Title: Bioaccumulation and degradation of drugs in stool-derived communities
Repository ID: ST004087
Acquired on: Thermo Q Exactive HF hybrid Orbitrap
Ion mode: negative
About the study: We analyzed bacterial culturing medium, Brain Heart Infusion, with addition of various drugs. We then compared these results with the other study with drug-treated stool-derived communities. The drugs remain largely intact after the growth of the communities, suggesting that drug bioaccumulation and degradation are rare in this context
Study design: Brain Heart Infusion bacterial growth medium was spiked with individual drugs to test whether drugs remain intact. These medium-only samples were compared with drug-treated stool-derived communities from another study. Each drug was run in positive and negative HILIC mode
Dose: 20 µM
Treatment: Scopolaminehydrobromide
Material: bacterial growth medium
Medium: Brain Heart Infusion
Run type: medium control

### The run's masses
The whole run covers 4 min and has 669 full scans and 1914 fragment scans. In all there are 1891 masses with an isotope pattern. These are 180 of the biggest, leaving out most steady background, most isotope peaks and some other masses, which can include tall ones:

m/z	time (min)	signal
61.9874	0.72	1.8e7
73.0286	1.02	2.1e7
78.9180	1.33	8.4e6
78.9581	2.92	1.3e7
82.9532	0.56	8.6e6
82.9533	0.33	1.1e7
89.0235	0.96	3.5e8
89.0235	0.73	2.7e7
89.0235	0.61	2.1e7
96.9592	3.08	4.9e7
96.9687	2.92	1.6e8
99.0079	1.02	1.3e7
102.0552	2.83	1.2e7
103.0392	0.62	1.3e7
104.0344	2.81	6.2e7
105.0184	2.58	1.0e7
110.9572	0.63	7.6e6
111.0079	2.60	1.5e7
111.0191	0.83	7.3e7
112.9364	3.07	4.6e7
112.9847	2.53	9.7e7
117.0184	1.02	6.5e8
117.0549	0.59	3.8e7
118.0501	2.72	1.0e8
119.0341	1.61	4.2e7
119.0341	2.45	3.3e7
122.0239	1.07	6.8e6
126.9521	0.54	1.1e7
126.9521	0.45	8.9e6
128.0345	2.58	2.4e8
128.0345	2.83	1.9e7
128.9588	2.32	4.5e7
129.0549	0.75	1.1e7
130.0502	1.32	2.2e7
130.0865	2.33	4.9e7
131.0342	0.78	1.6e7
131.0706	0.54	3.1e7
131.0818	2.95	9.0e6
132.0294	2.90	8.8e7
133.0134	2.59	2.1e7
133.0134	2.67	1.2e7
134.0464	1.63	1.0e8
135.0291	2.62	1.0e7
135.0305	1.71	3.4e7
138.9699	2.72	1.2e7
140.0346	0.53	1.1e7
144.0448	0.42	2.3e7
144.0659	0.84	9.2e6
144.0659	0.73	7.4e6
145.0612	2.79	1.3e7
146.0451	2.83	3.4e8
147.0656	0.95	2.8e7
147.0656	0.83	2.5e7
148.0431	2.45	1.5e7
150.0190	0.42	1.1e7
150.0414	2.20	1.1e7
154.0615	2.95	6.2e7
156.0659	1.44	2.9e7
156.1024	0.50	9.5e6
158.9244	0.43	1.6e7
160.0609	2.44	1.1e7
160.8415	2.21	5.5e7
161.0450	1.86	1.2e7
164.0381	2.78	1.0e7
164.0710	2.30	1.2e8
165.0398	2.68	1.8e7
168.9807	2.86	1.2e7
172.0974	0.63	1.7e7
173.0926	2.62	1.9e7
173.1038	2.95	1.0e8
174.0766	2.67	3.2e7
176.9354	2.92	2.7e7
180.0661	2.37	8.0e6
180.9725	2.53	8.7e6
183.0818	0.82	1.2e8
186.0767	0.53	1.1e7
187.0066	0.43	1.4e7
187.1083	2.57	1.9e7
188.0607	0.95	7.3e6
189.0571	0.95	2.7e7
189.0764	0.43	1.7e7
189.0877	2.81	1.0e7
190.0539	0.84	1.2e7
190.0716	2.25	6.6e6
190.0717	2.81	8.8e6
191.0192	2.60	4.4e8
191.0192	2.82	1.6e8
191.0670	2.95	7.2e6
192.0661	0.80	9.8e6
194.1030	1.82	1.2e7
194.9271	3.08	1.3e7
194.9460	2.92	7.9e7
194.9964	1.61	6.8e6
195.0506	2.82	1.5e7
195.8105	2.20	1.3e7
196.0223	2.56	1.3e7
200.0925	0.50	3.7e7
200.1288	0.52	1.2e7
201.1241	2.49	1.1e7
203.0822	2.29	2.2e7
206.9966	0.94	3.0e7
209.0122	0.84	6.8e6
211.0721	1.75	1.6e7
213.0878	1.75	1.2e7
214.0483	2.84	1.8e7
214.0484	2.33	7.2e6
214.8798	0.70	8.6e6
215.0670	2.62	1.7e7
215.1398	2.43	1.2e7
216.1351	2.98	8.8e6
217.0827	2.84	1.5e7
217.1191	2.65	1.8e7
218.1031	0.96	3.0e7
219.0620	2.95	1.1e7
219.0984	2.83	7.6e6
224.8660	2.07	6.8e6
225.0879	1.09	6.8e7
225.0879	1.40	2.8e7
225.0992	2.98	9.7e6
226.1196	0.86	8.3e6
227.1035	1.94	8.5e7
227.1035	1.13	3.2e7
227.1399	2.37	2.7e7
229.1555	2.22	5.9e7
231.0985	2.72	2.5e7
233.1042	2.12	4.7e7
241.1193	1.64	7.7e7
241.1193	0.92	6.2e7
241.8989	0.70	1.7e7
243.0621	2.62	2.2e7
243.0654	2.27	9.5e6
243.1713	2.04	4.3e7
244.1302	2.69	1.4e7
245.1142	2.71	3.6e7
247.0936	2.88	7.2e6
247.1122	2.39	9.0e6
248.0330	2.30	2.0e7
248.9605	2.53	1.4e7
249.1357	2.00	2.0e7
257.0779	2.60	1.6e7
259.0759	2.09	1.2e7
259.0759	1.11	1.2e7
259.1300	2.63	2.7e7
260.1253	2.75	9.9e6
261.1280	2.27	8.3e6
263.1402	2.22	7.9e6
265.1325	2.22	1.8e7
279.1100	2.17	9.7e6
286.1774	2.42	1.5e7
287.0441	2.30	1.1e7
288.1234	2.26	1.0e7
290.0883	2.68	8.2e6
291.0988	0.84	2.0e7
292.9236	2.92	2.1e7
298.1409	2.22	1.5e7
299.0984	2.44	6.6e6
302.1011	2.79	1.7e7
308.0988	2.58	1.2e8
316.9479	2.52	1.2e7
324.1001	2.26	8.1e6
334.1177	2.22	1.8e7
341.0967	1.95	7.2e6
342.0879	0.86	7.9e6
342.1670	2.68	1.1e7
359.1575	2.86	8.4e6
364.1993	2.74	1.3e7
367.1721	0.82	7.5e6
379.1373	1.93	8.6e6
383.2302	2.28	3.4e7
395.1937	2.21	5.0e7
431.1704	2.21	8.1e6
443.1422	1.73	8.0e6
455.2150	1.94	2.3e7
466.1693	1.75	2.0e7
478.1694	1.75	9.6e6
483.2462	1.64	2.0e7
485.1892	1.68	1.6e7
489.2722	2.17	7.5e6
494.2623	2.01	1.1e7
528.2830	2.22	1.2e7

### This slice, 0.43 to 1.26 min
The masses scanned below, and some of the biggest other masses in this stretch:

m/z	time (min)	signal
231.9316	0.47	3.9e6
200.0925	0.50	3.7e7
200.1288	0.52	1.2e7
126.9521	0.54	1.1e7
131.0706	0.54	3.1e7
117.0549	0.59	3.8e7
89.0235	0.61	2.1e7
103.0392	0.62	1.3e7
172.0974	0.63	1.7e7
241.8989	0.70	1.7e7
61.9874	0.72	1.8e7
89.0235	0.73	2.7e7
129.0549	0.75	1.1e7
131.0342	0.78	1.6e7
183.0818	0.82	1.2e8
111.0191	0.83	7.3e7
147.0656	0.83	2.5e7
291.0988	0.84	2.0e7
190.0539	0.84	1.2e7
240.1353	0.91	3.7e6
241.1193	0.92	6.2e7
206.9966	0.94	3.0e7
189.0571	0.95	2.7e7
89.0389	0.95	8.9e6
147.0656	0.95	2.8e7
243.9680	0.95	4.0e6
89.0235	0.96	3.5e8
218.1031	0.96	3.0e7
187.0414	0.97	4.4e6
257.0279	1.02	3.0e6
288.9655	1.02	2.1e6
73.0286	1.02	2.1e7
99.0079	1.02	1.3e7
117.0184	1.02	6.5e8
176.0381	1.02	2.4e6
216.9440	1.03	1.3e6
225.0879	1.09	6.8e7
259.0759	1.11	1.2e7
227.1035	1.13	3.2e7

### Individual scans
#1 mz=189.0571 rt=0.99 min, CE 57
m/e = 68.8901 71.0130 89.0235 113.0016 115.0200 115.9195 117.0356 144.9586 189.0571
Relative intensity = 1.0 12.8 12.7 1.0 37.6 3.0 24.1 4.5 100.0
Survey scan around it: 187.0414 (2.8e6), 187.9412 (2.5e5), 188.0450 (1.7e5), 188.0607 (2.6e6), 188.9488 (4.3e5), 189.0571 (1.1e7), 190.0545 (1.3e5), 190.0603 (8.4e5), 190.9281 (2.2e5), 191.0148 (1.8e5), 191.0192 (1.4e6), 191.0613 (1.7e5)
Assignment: Formula candidates: C8H13O3S- 0.18.

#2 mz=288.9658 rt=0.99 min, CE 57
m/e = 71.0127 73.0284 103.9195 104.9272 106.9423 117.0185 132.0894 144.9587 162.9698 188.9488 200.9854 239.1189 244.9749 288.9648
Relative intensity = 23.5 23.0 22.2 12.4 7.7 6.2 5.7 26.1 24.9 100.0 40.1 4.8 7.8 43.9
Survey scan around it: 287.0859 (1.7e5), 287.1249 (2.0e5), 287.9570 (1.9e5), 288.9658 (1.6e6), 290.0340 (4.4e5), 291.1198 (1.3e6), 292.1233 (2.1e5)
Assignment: Reads as inorganic or metal-containing ion.

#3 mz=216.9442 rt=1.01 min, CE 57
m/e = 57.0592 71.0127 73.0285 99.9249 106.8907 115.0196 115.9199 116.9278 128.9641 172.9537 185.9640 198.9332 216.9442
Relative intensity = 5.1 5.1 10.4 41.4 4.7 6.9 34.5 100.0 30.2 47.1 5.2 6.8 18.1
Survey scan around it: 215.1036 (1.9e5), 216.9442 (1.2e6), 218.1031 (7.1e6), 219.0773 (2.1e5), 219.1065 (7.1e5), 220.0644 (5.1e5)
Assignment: Reads as inorganic or metal-containing ion.

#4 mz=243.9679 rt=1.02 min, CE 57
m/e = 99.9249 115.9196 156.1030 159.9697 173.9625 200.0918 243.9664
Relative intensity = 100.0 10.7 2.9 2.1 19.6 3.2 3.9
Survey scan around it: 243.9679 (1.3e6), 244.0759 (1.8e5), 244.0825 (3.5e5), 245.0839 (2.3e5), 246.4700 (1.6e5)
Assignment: Reads as inorganic or metal-containing ion.

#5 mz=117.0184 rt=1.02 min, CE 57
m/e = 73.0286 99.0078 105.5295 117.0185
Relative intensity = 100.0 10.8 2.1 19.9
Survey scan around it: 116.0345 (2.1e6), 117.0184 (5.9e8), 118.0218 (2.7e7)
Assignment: Likely Succinic acid, O=C(O)CCC(=O)O (C4H6O4, [M-H]-).
Peaks: 73.0286 = C3H5O2- loss of CO2 | 99.0078 = C4H3O3- loss of H2O | 117.0185 = C4H5O4- (precursor)
Ranked candidates for C4H6O4 [M-H]-: 0.72 Succinic acid, O=C(O)CCC(=O)O | 0.28 not listed

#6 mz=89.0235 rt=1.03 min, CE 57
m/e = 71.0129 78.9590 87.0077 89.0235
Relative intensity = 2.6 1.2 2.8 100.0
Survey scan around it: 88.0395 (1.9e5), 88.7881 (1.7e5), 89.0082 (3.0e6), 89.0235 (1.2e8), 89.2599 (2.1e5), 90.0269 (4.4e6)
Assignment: Likely formula C3H6O3 ([M-H]-, ion C3H5O3-).

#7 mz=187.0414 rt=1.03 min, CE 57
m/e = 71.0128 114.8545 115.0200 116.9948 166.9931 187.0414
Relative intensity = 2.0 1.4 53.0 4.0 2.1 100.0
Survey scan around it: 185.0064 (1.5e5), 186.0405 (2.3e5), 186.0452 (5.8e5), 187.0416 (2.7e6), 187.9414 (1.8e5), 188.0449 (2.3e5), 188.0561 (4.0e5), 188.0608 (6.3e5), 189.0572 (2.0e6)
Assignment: Formula candidates: C8H11O3S- 0.39.

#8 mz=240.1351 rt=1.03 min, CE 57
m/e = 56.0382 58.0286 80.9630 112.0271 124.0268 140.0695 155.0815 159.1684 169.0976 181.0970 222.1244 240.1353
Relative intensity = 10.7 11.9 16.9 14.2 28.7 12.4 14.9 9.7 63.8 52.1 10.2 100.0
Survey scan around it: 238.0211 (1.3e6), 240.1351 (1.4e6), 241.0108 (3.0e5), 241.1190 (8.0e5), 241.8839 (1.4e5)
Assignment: [M-H]- of C11H19N3O3; a weak lead is CC(C)CC1NC(=O)C(CCC(N)=O)NC1=O or something close to it. Likely class: Carboxylic acids and derivatives.
Peaks: 58.0286 = C2H4NO- loss of C9H14N2O2 | 140.0695 = C7H10NO2- loss of C4H8N2O | 155.0815 = C7H11N2O2- loss of C4H7NO | 169.0976 = C8H13N2O2- loss of C3H5NO | 181.0970 = C9H13N2O2- loss of C2H5NO | 222.1244 = C11H16N3O2- loss of H2O | 240.1353 = C11H18N3O3- (precursor)

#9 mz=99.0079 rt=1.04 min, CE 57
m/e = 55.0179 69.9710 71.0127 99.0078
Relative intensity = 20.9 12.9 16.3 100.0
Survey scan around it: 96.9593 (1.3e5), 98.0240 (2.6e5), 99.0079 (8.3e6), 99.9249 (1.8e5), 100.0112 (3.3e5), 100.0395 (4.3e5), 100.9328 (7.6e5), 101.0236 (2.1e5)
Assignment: Appears at about the same time as scan 5, whose fragments include this mass, so it may be a piece formed before the scan. Without that clue: Likely formula C4H4O3 ([M-H]-, ion C4H3O3-).
Peaks: 55.0179 = C3H3O- loss of CO2 | 71.0127 = C3H3O2- loss of CO | 99.0078 = C4H3O3- (precursor)
Ranked candidates for C4H4O3 [M-H]-: 0.41 Succinic anhydride, O=C1CCC(=O)O1 | 0.08 5-hydroxy-3H-furan-2-one, O=C1CC=C(O)O1 | 0.51 not listed

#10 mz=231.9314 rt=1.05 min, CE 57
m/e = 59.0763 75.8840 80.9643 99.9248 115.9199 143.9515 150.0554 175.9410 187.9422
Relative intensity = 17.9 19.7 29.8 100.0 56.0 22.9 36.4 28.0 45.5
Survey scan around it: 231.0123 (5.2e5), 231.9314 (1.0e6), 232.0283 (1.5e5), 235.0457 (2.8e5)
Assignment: Reads as inorganic or metal-containing ion.

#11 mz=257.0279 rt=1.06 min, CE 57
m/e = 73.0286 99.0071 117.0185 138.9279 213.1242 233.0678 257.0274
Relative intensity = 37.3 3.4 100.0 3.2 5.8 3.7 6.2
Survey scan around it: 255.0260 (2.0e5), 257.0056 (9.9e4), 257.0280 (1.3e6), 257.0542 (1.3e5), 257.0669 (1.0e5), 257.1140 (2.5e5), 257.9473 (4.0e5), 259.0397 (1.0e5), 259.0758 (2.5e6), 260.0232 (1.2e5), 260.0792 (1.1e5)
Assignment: Tentative composition C10H9O8-. A better scan would help confirm this.
Peaks: 73.0286 = C3H5O2- loss of C7H4O6 | 117.0185 = C4H5O4- loss of C6H4O4 | 257.0274 = C10H9O8- (precursor)

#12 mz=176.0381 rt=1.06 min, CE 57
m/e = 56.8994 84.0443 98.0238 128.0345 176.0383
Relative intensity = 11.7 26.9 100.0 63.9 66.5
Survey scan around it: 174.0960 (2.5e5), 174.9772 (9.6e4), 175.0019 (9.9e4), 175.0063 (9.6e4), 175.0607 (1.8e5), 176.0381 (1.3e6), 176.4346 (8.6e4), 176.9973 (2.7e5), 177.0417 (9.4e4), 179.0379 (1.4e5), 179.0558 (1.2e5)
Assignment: Likely N-formyl-l-methionine, CSCCC(NC=O)C(=O)O (C6H11NO3S, [M-H]-). Likely class: Carboxylic acids and derivatives.
Peaks: 84.0443 = C4H6NO- loss of C2H4O2S | 98.0238 = C4H4NO2- loss of C2H6OS | 128.0345 = C5H6NO3- loss of CH4S | 176.0383 = C6H10NO3S- (precursor)
Ranked candidates for C6H11NO3S [M-H]-: 0.74 N-formyl-l-methionine, CSCCC(NC=O)C(=O)O | 0.26 not listed

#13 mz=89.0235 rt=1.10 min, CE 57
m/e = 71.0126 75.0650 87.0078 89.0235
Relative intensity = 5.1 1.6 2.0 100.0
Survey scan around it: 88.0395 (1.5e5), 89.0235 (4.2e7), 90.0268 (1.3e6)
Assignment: Likely formula C3H6O3 ([M-H]-, ion C3H5O3-). A better scan would help confirm this.
Peaks: 71.0126 = C3H3O2- loss of H2O | 89.0235 = C3H5O3- (precursor)
Ranked candidates for C3H6O3 [M-H]-: 0.13 Lactic acid, CC(O)C(=O)O | 0.08 Dihydroxyacetone, O=C(CO)CO | 0.03 1-hydroperoxyprop-2-en-1-ol, C=CC(O)OO | 0.76 not listed

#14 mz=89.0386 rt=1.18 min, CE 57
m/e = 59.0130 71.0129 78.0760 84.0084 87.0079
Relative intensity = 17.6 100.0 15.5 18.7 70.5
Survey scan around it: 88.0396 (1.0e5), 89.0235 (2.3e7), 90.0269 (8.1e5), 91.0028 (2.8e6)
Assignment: Unassigned. The spectrum may be mixed.

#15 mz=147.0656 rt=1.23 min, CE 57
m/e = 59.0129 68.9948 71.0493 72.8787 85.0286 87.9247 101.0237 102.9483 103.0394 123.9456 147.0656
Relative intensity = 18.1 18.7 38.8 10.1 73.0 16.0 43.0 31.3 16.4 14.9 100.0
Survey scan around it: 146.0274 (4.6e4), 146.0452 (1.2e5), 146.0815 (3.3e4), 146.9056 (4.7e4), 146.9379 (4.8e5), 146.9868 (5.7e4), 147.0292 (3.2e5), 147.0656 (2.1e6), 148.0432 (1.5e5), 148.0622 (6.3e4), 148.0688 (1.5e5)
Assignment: Tentative composition C6H11O4-.
Peaks: 59.0129 = C2H3O2- loss of C4H8O2 | 71.0493 = C4H7O- loss of C2H4O3 | 85.0286 = C4H5O2- loss of C2H6O2 | 101.0237 = C4H5O3- loss of C2H6O | 103.0394 = C4H7O3- loss of C2H4O | 147.0656 = C6H11O4- (precursor)

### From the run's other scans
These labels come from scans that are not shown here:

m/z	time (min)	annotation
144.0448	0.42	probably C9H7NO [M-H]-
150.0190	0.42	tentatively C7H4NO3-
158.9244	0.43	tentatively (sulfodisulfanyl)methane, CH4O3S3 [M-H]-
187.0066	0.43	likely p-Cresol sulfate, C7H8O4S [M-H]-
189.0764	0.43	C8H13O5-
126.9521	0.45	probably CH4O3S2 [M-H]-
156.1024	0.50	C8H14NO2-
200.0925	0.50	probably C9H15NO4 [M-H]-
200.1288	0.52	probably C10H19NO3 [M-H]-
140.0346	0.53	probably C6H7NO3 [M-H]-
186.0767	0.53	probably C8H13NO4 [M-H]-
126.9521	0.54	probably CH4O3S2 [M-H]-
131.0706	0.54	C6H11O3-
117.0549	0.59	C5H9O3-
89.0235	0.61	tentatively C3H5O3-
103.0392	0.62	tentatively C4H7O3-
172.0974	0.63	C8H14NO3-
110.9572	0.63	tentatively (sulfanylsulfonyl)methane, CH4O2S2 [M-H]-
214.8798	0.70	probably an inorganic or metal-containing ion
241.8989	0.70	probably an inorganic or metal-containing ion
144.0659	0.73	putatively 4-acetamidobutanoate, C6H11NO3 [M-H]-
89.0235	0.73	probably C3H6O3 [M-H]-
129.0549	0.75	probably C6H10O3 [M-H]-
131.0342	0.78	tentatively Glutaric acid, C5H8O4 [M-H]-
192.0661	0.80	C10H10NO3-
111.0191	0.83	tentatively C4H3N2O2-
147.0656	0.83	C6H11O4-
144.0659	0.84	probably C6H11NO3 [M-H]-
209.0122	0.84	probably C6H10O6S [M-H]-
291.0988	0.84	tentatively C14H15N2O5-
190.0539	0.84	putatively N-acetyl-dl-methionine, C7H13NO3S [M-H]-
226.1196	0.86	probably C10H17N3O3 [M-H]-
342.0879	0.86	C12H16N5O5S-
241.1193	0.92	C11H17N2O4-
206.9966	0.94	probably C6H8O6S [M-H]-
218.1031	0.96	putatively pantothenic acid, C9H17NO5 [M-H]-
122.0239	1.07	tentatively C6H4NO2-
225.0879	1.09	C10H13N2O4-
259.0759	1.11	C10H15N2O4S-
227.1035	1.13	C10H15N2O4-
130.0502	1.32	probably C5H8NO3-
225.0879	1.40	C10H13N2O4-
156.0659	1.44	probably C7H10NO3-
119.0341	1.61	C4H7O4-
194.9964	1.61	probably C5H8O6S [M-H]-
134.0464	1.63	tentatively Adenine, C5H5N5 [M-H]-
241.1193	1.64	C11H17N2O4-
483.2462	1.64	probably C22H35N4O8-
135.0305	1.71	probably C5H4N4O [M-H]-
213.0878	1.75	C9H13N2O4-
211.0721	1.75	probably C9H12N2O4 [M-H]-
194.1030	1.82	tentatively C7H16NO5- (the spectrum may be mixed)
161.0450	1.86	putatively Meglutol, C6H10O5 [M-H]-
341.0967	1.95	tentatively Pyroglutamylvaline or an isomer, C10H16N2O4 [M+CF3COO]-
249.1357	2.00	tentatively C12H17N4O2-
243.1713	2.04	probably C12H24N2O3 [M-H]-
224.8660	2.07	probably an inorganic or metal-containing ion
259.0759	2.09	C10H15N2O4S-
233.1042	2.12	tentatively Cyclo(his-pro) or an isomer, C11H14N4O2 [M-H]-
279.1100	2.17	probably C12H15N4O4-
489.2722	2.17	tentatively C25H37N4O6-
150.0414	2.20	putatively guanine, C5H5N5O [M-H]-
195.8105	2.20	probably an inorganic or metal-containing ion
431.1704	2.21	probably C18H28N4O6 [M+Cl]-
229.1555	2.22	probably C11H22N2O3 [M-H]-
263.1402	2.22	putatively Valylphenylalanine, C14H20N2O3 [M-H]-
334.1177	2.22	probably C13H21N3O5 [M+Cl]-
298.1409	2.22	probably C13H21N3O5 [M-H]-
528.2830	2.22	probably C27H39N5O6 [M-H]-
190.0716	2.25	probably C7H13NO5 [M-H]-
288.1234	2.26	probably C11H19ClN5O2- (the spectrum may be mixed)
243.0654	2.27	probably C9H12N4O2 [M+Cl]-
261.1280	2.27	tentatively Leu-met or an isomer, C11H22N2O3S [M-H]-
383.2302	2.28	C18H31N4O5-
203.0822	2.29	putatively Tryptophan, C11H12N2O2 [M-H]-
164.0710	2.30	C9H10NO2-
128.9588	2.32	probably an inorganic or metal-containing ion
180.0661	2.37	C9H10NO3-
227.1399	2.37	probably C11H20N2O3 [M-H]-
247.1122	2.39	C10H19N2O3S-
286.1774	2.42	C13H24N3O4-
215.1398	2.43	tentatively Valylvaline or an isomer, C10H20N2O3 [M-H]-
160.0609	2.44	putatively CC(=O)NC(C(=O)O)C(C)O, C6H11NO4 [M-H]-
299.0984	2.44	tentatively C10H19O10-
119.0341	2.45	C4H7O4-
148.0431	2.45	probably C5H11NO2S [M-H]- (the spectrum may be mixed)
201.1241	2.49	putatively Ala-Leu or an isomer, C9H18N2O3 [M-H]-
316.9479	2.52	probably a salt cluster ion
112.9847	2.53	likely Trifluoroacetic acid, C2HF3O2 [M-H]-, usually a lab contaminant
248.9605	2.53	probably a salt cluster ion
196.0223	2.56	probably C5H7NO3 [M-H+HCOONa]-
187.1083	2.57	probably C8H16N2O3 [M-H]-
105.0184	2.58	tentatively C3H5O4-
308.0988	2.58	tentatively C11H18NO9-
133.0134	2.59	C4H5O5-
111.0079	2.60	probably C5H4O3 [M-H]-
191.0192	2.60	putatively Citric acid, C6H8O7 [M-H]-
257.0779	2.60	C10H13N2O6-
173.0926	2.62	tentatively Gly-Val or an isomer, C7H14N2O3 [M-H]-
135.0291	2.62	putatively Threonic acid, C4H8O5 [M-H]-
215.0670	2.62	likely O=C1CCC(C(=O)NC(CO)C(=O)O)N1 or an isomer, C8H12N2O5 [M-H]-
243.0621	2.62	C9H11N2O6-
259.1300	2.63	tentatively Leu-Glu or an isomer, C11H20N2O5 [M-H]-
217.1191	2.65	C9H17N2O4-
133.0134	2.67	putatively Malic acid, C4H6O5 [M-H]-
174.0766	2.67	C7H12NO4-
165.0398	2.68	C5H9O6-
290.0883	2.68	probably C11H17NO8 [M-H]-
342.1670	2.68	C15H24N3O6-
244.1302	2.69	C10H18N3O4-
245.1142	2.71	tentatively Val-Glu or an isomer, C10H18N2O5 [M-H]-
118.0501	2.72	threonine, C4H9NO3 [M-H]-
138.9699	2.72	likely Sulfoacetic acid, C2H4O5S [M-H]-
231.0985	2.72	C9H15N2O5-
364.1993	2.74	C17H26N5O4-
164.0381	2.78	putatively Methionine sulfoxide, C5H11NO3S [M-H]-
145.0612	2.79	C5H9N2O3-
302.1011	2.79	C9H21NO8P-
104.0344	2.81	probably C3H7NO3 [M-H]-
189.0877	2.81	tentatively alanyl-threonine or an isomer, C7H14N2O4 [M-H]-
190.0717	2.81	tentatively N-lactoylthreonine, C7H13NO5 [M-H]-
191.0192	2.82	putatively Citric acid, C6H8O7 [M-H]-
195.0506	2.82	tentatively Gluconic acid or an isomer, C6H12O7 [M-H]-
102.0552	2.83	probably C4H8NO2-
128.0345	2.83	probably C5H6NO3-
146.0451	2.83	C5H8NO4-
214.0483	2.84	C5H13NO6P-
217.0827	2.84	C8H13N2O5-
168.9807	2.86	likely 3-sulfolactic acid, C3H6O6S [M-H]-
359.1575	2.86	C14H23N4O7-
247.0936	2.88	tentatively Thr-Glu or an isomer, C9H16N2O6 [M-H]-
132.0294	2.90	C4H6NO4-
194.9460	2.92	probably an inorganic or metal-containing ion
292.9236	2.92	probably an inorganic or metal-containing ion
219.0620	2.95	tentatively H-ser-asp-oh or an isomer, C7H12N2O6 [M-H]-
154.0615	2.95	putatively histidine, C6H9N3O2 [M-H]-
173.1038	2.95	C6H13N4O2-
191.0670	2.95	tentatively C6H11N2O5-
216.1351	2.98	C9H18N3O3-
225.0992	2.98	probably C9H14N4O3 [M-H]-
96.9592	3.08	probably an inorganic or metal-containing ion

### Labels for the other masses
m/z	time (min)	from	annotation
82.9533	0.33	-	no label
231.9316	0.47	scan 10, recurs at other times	probably an inorganic or metal-containing ion (perhaps background, or a peak's tail)
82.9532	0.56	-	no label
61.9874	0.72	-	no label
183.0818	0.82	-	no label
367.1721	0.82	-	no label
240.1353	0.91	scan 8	tentatively CC(C)CC1NC(=O)C(CCC(N)=O)NC1=O or an isomer, C11H19N3O3 [M-H]-
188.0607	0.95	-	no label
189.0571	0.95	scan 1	no label
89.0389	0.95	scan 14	no label
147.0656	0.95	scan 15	tentatively C6H11O4-
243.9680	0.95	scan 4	probably an inorganic or metal-containing ion
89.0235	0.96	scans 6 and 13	probably C3H6O3 [M-H]-
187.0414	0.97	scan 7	no label
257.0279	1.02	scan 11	tentatively C10H9O8-
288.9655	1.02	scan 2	probably an inorganic or metal-containing ion
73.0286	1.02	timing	probably an in-source fragment of the molecule that gives 117.0184 (likely Succinic acid)
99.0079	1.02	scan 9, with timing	C4H3O3-, probably an in-source fragment of the molecule that gives 117.0184 (likely Succinic acid)
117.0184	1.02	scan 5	likely Succinic acid, C4H6O4 [M-H]-
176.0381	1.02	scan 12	likely N-formyl-l-methionine, C6H11NO3S [M-H]-
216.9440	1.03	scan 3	probably an inorganic or metal-containing ion
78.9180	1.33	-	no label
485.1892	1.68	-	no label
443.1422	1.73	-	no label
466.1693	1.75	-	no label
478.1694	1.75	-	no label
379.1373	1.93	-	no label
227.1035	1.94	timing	probably [M-H]- of the molecule that gives 341.0967 (tentatively Pyroglutamylvaline or an isomer)
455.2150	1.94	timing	probably [2M-H]- of the molecule that gives 341.0967 (tentatively Pyroglutamylvaline or an isomer)
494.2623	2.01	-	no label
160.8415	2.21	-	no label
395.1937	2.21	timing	probably [M-H]- of the molecule that gives 431.1704 (C18H28N4O6)
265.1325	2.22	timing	probably [M+Cl]- of the molecule that gives 229.1555 (C11H22N2O3)
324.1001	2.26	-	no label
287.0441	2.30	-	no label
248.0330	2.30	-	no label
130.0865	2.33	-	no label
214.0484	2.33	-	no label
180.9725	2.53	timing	probably [M-H+HCOONa]- of the molecule that gives 112.9847 (likely Trifluoroacetic acid), usually a lab contaminant
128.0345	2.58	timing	probably [M-H]- of the molecule that gives 196.0223 (C5H7NO3)
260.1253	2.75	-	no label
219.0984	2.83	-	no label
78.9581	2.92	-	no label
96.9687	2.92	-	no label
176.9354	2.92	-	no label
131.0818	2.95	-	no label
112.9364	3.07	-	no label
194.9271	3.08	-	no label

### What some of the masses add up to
- At 1.02 min, 3 masses probably come from one molecule, likely Succinic acid (C4H6O4): 117.0184 [M-H]-, 73.0286 fragment and 99.0079 fragment.
- At 1.95 min, 3 masses probably come from one molecule, tentatively Pyroglutamylvaline or an isomer (C10H16N2O4): 341.0967 [M+CF3COO]-, 227.1035 [M-H]- and 455.2150 [2M-H]-.
- At 2.21 min, 2 masses probably come from one molecule, C18H28N4O6: 431.1704 [M+Cl]- and 395.1937 [M-H]-.
- At 2.22 min, 2 masses probably come from one molecule, C11H22N2O3: 229.1555 [M-H]- and 265.1325 [M+Cl]-.
- At 2.53 min, 2 masses probably come from one molecule, likely Trifluoroacetic acid (C2HF3O2), usually a lab contaminant: 112.9847 [M-H]- and 180.9725 [M-H+HCOONa]-.
- At 2.56 min, 2 masses probably come from one molecule, C5H7NO3: 196.0223 [M-H+HCOONa]- and 128.0345 [M-H]-.